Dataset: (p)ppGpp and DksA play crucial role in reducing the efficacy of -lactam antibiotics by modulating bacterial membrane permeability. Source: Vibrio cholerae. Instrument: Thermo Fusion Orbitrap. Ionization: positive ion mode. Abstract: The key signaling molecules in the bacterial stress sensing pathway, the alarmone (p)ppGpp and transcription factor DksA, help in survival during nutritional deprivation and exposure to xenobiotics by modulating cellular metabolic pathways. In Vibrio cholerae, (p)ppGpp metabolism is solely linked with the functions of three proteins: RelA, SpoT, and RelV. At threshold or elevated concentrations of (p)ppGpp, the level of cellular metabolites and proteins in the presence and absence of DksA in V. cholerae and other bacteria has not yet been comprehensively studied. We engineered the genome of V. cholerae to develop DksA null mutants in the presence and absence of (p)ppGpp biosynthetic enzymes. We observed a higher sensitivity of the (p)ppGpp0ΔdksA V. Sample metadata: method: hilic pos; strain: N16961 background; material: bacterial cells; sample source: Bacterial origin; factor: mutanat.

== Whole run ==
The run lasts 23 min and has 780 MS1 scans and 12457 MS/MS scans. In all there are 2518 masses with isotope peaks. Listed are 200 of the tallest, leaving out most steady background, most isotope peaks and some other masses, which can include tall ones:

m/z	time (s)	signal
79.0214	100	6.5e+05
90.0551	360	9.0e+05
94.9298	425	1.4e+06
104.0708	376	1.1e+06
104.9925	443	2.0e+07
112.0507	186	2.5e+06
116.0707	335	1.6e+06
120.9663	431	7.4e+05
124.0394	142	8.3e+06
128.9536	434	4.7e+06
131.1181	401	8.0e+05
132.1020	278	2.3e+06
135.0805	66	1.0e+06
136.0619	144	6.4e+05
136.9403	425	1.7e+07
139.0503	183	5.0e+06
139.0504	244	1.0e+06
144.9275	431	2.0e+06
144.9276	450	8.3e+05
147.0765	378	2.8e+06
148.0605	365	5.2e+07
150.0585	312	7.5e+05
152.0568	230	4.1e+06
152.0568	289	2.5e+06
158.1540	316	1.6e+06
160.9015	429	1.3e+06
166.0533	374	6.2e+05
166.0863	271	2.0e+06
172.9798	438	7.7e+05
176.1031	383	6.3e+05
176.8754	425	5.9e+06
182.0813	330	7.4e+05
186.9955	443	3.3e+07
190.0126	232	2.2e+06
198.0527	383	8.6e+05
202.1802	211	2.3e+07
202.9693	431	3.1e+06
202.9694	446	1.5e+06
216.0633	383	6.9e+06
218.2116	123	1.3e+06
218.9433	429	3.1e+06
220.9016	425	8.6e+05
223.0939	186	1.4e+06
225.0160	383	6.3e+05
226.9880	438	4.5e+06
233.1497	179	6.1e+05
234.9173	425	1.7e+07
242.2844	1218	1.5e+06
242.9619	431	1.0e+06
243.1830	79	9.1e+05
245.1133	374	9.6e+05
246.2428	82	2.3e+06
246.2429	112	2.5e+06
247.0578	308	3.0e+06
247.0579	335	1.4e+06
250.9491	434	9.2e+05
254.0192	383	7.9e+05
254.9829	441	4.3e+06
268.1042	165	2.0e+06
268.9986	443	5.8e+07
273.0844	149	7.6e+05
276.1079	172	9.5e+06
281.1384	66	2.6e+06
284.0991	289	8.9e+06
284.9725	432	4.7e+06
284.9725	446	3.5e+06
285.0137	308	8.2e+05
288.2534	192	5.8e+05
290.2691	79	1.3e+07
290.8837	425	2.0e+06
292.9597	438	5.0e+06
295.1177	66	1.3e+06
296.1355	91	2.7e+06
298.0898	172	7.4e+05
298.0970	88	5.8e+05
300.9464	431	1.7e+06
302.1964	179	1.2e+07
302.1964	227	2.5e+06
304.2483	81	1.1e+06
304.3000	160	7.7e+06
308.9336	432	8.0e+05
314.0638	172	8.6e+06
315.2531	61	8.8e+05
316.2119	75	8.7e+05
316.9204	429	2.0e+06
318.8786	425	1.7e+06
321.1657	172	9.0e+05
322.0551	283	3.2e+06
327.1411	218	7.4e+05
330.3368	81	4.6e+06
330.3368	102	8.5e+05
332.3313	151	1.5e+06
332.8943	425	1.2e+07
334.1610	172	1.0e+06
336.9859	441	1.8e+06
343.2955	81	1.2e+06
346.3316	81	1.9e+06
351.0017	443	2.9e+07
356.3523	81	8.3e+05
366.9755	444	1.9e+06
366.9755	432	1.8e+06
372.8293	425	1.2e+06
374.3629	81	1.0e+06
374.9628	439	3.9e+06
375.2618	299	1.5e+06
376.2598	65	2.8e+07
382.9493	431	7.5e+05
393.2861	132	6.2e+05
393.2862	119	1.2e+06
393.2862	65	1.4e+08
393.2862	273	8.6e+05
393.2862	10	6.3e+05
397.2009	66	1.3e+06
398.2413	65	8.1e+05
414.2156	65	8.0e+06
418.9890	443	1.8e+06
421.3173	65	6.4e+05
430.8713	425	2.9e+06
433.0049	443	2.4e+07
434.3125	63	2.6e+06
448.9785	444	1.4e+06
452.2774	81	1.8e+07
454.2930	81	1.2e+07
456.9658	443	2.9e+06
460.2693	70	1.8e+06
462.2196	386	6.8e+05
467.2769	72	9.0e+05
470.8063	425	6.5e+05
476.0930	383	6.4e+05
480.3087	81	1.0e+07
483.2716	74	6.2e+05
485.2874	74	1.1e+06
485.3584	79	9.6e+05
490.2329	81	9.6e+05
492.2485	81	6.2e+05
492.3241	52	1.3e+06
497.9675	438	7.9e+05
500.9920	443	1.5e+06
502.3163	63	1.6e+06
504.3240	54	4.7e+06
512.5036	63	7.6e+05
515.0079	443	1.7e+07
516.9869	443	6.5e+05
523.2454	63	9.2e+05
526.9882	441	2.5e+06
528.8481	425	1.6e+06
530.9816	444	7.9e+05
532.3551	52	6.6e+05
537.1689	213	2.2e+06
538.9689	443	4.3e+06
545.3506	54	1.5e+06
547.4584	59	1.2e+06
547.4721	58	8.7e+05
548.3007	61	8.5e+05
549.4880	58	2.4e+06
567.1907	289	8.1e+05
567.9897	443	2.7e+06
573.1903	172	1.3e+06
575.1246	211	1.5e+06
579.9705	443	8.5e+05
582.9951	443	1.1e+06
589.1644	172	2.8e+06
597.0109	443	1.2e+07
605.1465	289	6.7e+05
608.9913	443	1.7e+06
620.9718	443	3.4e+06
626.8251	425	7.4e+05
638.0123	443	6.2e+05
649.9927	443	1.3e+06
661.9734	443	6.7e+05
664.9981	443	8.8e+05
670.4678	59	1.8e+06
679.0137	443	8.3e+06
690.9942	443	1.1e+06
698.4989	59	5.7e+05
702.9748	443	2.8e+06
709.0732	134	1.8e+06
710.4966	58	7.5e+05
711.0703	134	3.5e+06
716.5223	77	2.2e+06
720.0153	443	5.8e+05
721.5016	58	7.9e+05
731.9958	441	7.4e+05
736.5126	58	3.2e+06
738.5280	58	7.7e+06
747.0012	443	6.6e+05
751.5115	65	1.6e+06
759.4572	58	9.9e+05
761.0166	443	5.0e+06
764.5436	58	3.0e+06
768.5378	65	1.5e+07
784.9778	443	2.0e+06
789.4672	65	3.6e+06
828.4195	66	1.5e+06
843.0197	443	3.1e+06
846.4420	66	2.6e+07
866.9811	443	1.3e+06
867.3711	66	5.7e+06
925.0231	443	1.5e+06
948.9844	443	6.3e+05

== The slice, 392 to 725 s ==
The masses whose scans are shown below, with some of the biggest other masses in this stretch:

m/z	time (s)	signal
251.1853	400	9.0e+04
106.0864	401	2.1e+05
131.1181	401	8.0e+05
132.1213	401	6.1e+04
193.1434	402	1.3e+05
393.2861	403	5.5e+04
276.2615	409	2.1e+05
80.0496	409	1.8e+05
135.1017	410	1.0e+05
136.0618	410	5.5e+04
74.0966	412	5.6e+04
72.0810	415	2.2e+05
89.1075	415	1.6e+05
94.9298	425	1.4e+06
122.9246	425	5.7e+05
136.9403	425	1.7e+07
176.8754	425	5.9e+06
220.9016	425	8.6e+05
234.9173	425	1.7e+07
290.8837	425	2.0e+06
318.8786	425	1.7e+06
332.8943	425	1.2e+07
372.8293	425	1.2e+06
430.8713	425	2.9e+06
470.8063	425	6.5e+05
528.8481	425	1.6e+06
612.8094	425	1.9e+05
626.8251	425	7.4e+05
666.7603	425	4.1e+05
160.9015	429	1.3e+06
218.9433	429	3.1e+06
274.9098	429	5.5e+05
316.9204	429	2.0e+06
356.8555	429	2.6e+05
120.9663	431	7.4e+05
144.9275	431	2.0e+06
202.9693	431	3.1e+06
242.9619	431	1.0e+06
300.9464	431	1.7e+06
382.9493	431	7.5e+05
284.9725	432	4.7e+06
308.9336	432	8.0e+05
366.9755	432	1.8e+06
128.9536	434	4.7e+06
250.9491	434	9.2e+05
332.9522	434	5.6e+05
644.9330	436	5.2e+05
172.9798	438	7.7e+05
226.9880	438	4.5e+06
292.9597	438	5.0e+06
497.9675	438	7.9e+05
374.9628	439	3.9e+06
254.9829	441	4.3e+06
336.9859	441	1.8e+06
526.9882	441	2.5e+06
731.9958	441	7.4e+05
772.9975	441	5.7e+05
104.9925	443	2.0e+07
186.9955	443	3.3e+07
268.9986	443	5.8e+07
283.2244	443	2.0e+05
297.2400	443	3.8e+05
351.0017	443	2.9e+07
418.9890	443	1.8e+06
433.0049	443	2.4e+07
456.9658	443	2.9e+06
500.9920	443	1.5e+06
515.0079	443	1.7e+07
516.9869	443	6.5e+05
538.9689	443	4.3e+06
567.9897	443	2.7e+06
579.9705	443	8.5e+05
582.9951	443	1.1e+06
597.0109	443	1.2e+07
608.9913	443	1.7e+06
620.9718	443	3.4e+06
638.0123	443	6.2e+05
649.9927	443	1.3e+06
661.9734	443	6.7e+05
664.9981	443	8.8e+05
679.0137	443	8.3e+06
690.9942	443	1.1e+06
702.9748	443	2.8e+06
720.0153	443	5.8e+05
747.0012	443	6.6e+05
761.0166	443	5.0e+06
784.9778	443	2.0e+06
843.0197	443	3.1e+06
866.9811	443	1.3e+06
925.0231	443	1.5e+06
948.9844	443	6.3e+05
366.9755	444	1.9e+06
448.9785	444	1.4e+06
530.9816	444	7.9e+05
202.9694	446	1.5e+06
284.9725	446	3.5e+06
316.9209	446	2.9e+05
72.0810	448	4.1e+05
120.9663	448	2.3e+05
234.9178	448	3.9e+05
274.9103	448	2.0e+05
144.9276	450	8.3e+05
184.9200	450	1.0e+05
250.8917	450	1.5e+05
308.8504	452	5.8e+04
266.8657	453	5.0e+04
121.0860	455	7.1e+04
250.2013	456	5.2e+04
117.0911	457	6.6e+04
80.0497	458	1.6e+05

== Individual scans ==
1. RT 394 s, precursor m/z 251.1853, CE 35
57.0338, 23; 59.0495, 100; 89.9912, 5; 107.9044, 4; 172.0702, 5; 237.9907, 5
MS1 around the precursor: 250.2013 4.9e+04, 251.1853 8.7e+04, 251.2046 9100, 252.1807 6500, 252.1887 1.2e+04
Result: [M+H]+ of C12H26O5; best candidate, uncertain: Tetrapropylene glycol, CC(O)COC(C)COC(C)COC(C)CO. Estimated probability 0.65.
Peak assignments:
- 59.0495 C3H7O+
- 57.0338 C3H5O+
Structure candidates for C12H26O5 [M+H]+, most likely first:
- Tetrapropylene glycol, CC(O)COC(C)COC(C)COC(C)CO: 65%
- CC(O)COC(C)COCC(C)OCC(C)O: 6%
- something else: 29%

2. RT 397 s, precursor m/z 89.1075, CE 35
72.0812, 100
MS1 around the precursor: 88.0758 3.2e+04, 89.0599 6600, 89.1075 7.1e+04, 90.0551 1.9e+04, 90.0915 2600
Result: C4H13N2+; most likely C4H12N2 as [M+H]+. No structure assigned. Estimated probability 0.86.
Peak assignments:
- 72.0812 C4H10N+
Structure candidates for C4H12N2 [M+H]+, most likely first:
- Putrescine, NCCCCN: 37%
- 1,1-Dimethylethylenediamine, CN(C)CCN: 4%
- N-Ethylethylenediamine, CCNCCN: 4%
- something else: 55%

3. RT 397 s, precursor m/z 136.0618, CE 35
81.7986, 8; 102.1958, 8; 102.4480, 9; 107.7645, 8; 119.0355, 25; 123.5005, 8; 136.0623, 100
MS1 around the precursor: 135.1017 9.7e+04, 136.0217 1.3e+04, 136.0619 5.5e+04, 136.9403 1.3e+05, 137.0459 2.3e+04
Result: Composition C5H6N5+; not identified further. This scan alone may not settle the call.

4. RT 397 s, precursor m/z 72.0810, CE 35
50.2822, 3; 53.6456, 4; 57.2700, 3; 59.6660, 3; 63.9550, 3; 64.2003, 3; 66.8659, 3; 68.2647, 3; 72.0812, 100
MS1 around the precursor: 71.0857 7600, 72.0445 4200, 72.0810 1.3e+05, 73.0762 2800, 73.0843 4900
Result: Appears at about the same time as scan 2, and the two masses fit one molecule, C4H12N2, as [M+H]+ there and [M+H-NH3]+ here. That would make the ion C4H10N+.

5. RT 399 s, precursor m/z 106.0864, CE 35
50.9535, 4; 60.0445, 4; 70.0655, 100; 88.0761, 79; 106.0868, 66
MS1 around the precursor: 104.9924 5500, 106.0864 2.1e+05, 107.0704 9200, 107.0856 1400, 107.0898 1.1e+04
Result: Best structure, with high confidence: Diethanolamine, OCCNCCO (C4H11NO2, [M+H]+). Estimated probability 0.92. Class: Organonitrogen compounds.
Peak assignments:
- 106.0868 C4H12NO2+ (precursor)
- 88.0761 C4H10NO+
- 70.0655 C4H8N+
- 60.0445 C2H6NO+
Structure candidates for C4H11NO2 [M+H]+, most likely first:
- Diethanolamine, OCCNCCO: 92%
- something else: 8%

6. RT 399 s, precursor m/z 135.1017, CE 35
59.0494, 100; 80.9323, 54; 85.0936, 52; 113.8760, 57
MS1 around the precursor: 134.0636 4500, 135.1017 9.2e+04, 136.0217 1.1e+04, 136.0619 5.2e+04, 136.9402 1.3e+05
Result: C6H15O3+; most likely C6H14O3 as [M+H]+. No structure assigned. Some main peaks are unassigned, so the spectrum may be mixed.

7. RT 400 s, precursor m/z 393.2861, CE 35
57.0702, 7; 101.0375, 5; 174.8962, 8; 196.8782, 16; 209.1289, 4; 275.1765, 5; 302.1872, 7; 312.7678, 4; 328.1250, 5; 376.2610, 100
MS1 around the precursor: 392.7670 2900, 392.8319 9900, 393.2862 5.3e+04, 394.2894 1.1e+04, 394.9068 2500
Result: Best ion formula, uncertain: C21H37N4O3+. This scan alone may not settle the call. Estimated probability 0.79.
Peak assignments:
- 376.2610 C21H34N3O3+
- 275.1765 C16H23N2O2+
- 209.1289 C11H17N2O2+
- 57.0702 C4H9+

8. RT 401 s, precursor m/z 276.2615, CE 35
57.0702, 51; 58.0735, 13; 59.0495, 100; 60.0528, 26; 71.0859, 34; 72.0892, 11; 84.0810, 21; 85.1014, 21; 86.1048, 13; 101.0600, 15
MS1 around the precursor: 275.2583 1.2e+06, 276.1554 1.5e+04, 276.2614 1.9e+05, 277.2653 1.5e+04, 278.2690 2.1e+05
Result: No formula scored well. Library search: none.

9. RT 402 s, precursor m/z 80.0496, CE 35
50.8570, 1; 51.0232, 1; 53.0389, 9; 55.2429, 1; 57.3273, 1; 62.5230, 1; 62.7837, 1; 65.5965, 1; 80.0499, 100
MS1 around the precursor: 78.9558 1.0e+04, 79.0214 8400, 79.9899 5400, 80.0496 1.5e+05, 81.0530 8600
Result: Composition C5H6N+; not identified further. Estimated probability 0.99.
Peak assignments:
- 80.0499 C5H6N+ (precursor)
- 53.0389 C4H5+
- 51.0232 C4H3+

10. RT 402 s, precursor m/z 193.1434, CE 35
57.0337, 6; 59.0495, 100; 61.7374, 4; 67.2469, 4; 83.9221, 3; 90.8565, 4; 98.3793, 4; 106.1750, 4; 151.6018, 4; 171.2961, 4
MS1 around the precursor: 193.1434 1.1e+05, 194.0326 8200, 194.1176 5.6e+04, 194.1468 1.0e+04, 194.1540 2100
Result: Composition C9H21O4+; not identified further. Estimated probability 0.97.
Peak assignments:
- 59.0495 C3H7O+
- 57.0337 C3H5O+

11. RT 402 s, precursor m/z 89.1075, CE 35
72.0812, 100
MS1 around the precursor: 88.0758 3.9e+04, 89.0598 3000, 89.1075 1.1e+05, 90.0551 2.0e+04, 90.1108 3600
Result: Likely Putrescine, NCCCCN (C4H12N2, [M+H]+). This scan alone may not settle the call. Estimated probability 0.89.
Peak assignments:
- 72.0812 C4H10N+
Structure candidates for C4H12N2 [M+H]+, most likely first:
- Putrescine, NCCCCN: 89%
- something else: 11%

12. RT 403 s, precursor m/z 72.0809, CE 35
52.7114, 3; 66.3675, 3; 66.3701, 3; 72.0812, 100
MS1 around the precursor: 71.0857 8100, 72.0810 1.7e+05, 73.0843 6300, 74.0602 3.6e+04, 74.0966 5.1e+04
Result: Appears at about the same time as scan 11, and the two masses fit one molecule, C4H12N2, as [M+H]+ there and [M+H-NH3]+ here. So this ion is probably C4H10N+.

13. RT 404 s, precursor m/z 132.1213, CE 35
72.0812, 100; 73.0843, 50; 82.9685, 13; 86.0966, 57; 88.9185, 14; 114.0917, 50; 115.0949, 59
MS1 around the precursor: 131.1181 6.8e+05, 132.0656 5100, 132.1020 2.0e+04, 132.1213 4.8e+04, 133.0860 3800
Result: Best structure, with high confidence: N-acetylputrescine, CC(=O)NCCCCN (C6H14N2O, [M+H]+). Estimated probability 0.93. Class: Carboximidic acids and derivatives. The selected precursor is its M+1 isotope peak.

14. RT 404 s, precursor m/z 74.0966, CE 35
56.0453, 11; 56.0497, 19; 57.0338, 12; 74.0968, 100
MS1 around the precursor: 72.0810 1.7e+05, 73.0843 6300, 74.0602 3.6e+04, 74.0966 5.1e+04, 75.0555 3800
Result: Composition C4H12N+; not identified further. This scan alone may not settle the call.

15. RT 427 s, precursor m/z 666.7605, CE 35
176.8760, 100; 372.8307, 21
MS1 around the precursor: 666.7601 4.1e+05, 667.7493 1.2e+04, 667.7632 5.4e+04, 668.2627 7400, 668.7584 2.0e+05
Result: Likely inorganic or metal-containing ion. Estimated probability 0.80.

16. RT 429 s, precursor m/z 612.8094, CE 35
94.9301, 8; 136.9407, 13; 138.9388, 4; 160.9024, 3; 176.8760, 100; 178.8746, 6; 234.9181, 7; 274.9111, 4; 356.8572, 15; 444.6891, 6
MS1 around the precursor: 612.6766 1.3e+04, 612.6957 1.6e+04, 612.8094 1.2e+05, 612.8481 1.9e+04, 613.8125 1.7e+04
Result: Likely inorganic or metal-containing ion. Estimated probability 0.80.

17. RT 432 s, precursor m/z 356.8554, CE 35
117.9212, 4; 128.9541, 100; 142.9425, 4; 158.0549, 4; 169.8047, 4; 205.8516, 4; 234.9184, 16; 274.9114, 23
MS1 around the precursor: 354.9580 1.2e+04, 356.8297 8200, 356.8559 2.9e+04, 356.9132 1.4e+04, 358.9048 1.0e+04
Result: Likely inorganic or metal-containing ion. Estimated probability 0.80.

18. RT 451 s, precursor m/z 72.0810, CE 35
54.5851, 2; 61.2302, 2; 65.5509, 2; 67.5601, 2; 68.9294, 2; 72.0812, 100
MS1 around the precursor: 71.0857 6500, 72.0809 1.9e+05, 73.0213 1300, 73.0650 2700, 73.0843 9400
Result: Composition C4H10N+; not identified further. This scan alone may not settle the call.

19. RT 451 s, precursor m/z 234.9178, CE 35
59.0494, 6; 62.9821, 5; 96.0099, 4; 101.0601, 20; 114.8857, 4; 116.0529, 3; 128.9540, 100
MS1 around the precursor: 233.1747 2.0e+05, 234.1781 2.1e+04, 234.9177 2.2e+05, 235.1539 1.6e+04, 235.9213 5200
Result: Likely inorganic or metal-containing ion. Estimated probability 0.80.

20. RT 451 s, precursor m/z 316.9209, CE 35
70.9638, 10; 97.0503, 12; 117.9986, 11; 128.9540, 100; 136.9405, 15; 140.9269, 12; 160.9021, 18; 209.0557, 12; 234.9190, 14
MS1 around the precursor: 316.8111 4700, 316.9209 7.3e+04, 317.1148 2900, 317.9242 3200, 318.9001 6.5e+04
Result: Likely inorganic or metal-containing ion. Estimated probability 0.80.

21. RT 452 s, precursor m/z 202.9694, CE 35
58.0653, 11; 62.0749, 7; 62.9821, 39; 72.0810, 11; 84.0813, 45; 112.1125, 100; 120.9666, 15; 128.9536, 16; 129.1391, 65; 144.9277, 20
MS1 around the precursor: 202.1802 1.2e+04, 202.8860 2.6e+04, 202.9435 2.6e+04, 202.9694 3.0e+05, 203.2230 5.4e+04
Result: Likely salt cluster ion: C4H6O4Na2K+. This scan alone may not settle the call. Estimated probability 0.93.

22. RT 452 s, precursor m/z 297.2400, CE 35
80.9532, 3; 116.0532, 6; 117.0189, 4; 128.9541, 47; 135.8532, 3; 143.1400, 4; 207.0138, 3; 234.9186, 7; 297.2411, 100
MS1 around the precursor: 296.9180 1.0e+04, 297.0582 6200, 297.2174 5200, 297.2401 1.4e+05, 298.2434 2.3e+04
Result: Composition C16H34NaO3+; not identified further. Another ion of the same compound would help confirm this.

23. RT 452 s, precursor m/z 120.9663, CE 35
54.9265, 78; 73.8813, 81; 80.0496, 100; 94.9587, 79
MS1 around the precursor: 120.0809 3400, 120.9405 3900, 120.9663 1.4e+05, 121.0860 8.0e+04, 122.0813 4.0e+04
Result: Likely inorganic or metal-containing ion. Estimated probability 0.65.

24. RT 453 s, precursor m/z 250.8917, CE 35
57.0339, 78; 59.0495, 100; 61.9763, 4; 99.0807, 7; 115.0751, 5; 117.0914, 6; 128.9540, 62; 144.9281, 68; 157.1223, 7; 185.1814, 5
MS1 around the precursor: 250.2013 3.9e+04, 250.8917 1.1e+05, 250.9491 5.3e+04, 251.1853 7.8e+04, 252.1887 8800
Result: No formula scored well. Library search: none. The spectrum may be mixed.

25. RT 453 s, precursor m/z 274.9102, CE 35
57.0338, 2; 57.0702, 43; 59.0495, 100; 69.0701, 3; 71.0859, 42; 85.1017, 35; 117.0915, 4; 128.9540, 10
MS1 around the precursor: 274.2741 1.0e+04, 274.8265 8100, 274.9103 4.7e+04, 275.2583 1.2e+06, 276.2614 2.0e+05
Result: No formula scored well. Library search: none. The spectrum may be mixed.

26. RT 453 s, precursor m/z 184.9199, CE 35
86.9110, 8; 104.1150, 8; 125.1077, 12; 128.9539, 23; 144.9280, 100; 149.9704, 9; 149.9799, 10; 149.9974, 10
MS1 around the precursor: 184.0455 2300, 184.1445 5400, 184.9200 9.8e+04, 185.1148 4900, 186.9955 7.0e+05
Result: Likely inorganic or metal-containing ion. Estimated probability 0.80.

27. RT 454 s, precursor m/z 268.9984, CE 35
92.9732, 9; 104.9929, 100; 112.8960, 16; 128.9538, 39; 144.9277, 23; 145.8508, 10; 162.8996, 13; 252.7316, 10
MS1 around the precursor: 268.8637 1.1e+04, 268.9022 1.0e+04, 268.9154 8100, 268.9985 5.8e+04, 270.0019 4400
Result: Likely salt cluster ion: C6H9O6Na4+. This scan alone may not settle the call. Estimated probability 0.95.

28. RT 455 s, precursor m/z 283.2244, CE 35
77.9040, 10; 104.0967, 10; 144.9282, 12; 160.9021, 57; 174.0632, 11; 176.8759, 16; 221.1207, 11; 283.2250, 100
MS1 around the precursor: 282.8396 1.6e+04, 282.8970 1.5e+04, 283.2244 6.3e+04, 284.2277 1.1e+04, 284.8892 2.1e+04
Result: Best ion formula, uncertain: C15H32NaO3+. Another ion of the same compound would help confirm this. Some main peaks are unassigned, so the spectrum may be mixed.

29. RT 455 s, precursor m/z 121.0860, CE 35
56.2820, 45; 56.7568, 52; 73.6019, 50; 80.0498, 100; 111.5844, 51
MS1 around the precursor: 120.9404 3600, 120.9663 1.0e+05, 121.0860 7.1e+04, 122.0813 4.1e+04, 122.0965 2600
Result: Composition C5H13O3+; not identified further. This scan alone may not settle the call. Some main peaks are unassigned, so the spectrum may be mixed. The spectrum may be mixed.

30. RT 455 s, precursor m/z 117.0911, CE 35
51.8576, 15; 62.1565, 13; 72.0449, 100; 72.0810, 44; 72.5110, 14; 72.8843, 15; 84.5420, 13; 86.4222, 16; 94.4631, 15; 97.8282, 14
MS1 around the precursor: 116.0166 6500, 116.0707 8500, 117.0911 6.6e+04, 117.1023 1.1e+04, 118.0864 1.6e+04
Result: Composition C6H13O2+; not identified further. Possibly formed in the source. Some main peaks are unassigned, so the spectrum may be mixed.

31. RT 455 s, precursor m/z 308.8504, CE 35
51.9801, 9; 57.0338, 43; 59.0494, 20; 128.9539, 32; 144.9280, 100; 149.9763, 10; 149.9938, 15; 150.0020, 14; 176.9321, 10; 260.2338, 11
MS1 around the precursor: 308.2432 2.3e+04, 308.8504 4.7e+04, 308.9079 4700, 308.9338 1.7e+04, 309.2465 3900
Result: Likely inorganic or metal-containing ion. Estimated probability 0.80. The spectrum may be mixed.

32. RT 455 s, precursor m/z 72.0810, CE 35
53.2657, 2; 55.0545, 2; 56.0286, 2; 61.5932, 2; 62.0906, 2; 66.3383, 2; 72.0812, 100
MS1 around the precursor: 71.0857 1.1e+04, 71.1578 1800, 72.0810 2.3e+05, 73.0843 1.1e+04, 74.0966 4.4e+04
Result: Composition C4H10N+; not identified further.

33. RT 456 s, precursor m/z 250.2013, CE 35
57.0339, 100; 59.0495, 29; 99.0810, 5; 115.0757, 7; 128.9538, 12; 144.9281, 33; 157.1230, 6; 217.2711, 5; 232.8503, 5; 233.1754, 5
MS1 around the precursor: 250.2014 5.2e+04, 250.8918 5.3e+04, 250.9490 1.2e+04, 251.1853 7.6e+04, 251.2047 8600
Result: C12H28NO4+; most likely C12H24O4 as [M+NH4]+. No structure assigned. Estimated probability 0.78. The spectrum may be mixed.
Peak assignments:
- 233.1754 C12H25O4+
- 157.1230 C9H17O2+
- 115.0757 C6H11O2+
- 99.0810 C6H11O+
- 59.0495 C3H7O+
- 57.0339 C3H5O+
Structure candidates for C12H24O4 [M+NH4]+, most likely first:
- C=CCOCC(C)OCC(C)OCC(C)O: 24%
- 2-[2-(2-prop-2-enoxypropoxy)propoxy]propan-1-ol, C=CCOC(C)COC(C)COC(C)CO: 10%
- something else: 66%

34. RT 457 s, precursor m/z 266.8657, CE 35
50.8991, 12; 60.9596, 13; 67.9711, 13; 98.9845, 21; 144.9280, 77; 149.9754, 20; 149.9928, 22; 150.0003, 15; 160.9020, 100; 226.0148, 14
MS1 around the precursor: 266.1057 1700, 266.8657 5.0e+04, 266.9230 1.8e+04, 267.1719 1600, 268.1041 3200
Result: Likely inorganic or metal-containing ion. This scan alone may not settle the call. Estimated probability 0.78.

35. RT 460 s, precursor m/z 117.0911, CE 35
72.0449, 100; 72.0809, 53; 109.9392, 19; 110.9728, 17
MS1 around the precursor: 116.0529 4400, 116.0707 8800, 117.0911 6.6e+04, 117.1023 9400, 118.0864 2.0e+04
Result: Composition C6H13O2+; not identified further. Possibly formed in the source. Some main peaks are unassigned, so the spectrum may be mixed.

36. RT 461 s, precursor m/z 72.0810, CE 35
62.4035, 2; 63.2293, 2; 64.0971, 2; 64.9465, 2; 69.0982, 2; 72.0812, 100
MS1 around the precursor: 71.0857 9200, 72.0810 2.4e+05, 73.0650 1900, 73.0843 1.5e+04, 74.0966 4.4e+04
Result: Best ion formula, uncertain: C4H10N+.

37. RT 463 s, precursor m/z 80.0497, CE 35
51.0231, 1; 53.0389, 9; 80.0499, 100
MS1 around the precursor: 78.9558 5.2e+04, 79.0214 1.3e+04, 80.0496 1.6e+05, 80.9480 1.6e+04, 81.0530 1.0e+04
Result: Composition C5H6N+; not identified further. Estimated probability 0.99.
Peak assignments:
- 80.0499 C5H6N+ (precursor)
- 53.0389 C4H5+
- 51.0231 C4H3+

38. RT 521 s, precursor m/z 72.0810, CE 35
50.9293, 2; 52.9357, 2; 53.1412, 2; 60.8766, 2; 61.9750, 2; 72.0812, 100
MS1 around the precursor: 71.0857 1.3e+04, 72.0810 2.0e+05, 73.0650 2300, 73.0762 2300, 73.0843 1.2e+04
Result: Best ion formula, uncertain: C4H10N+.

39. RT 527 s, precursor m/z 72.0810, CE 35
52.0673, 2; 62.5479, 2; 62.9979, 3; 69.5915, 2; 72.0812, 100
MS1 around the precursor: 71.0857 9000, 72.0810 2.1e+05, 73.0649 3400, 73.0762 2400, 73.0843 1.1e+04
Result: Best ion formula, uncertain: C4H10N+. Another ion of the same compound would help confirm this.

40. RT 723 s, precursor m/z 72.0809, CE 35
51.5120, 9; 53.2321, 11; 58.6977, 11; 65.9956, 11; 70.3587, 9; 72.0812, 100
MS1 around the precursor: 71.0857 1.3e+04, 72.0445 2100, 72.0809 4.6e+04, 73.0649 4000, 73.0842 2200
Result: Best ion formula, uncertain: C4H10N+. Another ion of the same compound would help confirm this.

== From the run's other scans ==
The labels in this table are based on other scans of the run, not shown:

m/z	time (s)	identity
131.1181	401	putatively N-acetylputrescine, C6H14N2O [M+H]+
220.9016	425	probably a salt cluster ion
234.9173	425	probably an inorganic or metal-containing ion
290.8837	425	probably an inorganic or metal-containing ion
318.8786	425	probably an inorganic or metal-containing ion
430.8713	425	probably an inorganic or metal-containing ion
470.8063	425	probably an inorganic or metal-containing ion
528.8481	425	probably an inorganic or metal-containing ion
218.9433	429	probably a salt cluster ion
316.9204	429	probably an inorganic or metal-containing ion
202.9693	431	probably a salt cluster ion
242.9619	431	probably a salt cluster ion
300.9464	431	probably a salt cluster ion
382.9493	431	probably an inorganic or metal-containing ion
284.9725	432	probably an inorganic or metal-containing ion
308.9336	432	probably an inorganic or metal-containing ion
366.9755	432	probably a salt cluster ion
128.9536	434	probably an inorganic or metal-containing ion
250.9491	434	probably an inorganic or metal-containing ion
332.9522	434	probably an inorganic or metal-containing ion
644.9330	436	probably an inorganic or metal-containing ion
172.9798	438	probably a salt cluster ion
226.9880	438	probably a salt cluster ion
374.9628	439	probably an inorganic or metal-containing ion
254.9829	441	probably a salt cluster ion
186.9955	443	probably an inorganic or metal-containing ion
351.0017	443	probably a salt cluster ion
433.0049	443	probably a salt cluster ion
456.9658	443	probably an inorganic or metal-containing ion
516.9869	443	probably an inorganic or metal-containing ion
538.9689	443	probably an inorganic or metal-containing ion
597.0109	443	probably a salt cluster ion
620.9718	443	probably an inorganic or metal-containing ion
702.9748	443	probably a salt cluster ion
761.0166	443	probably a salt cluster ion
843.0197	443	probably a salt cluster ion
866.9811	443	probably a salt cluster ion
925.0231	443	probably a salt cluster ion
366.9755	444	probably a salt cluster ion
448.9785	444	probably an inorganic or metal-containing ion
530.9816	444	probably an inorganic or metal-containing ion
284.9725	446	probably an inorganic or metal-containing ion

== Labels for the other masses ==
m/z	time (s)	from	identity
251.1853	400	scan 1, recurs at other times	tentatively Tetrapropylene glycol, C12H26O5 [M+H]+, usually a lab contaminant (perhaps background, or a peak's tail)
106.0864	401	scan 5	Diethanolamine, C4H11NO2 [M+H]+, usually a lab contaminant
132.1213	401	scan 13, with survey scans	probably an isotope peak of 131.1181
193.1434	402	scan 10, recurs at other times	C9H21O4+ (perhaps background, or a peak's tail)
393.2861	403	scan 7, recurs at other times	tentatively C21H37N4O3+ (perhaps background, or a peak's tail)
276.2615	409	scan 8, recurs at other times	unlabelled (perhaps background, or a peak's tail)
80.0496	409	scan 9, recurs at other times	C5H6N+ (perhaps background, or a peak's tail)
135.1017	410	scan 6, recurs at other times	probably C6H14O3 [M+H]+ (the spectrum may be mixed) (perhaps background, or a peak's tail)
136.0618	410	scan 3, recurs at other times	probably C5H6N5+ (perhaps background, or a peak's tail)
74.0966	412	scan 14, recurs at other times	probably C4H12N+ (perhaps background, or a peak's tail)
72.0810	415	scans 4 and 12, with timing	probably [M+H-NH3]+ of the molecule that gives 89.1075 (likely Putrescine)
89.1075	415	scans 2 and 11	likely Putrescine, C4H12N2 [M+H]+
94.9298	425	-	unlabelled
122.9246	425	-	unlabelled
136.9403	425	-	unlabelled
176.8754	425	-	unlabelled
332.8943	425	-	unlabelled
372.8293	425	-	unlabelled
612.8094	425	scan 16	probably an inorganic or metal-containing ion
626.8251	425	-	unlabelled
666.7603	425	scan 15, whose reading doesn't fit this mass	unlabelled
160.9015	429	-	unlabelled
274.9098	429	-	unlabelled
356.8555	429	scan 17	probably an inorganic or metal-containing ion
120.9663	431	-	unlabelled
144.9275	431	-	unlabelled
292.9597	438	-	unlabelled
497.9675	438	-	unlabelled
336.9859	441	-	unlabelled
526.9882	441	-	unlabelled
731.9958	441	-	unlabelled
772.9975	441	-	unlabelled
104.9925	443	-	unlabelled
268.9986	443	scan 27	probably a salt cluster ion
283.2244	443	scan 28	tentatively C15H32NaO3+ (the spectrum may be mixed)
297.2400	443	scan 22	probably C16H34NaO3+
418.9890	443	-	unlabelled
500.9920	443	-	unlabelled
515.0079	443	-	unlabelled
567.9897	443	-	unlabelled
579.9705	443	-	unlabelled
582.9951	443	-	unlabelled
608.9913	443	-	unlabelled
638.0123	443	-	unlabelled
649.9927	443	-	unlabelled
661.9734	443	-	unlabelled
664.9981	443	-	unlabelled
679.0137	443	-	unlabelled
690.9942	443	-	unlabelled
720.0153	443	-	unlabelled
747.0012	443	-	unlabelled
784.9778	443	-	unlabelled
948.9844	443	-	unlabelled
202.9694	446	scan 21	probably a salt cluster ion
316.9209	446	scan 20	probably an inorganic or metal-containing ion
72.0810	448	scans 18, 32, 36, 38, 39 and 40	probably C4H10N+
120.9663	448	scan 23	probably an inorganic or metal-containing ion
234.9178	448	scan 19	probably an inorganic or metal-containing ion
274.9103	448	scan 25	unlabelled
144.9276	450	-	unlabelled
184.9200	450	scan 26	probably an inorganic or metal-containing ion
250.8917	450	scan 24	unlabelled
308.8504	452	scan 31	probably an inorganic or metal-containing ion
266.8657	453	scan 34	probably an inorganic or metal-containing ion
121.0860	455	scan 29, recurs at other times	probably C5H13O3+ (the spectrum may be mixed) (perhaps background, or a peak's tail)
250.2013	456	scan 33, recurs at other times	probably C12H24O4 [M+NH4]+ (the spectrum may be mixed) (perhaps background, or a peak's tail)
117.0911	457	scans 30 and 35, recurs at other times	probably C6H13O2+ (the spectrum may be mixed) (perhaps background, or a peak's tail)
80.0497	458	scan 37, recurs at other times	C5H6N+ (perhaps background, or a peak's tail)

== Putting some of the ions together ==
- At 415 s, 2 masses probably come from one molecule, likely Putrescine (C4H12N2): 89.1075 [M+H]+ and 72.0810 [M+H-NH3]+.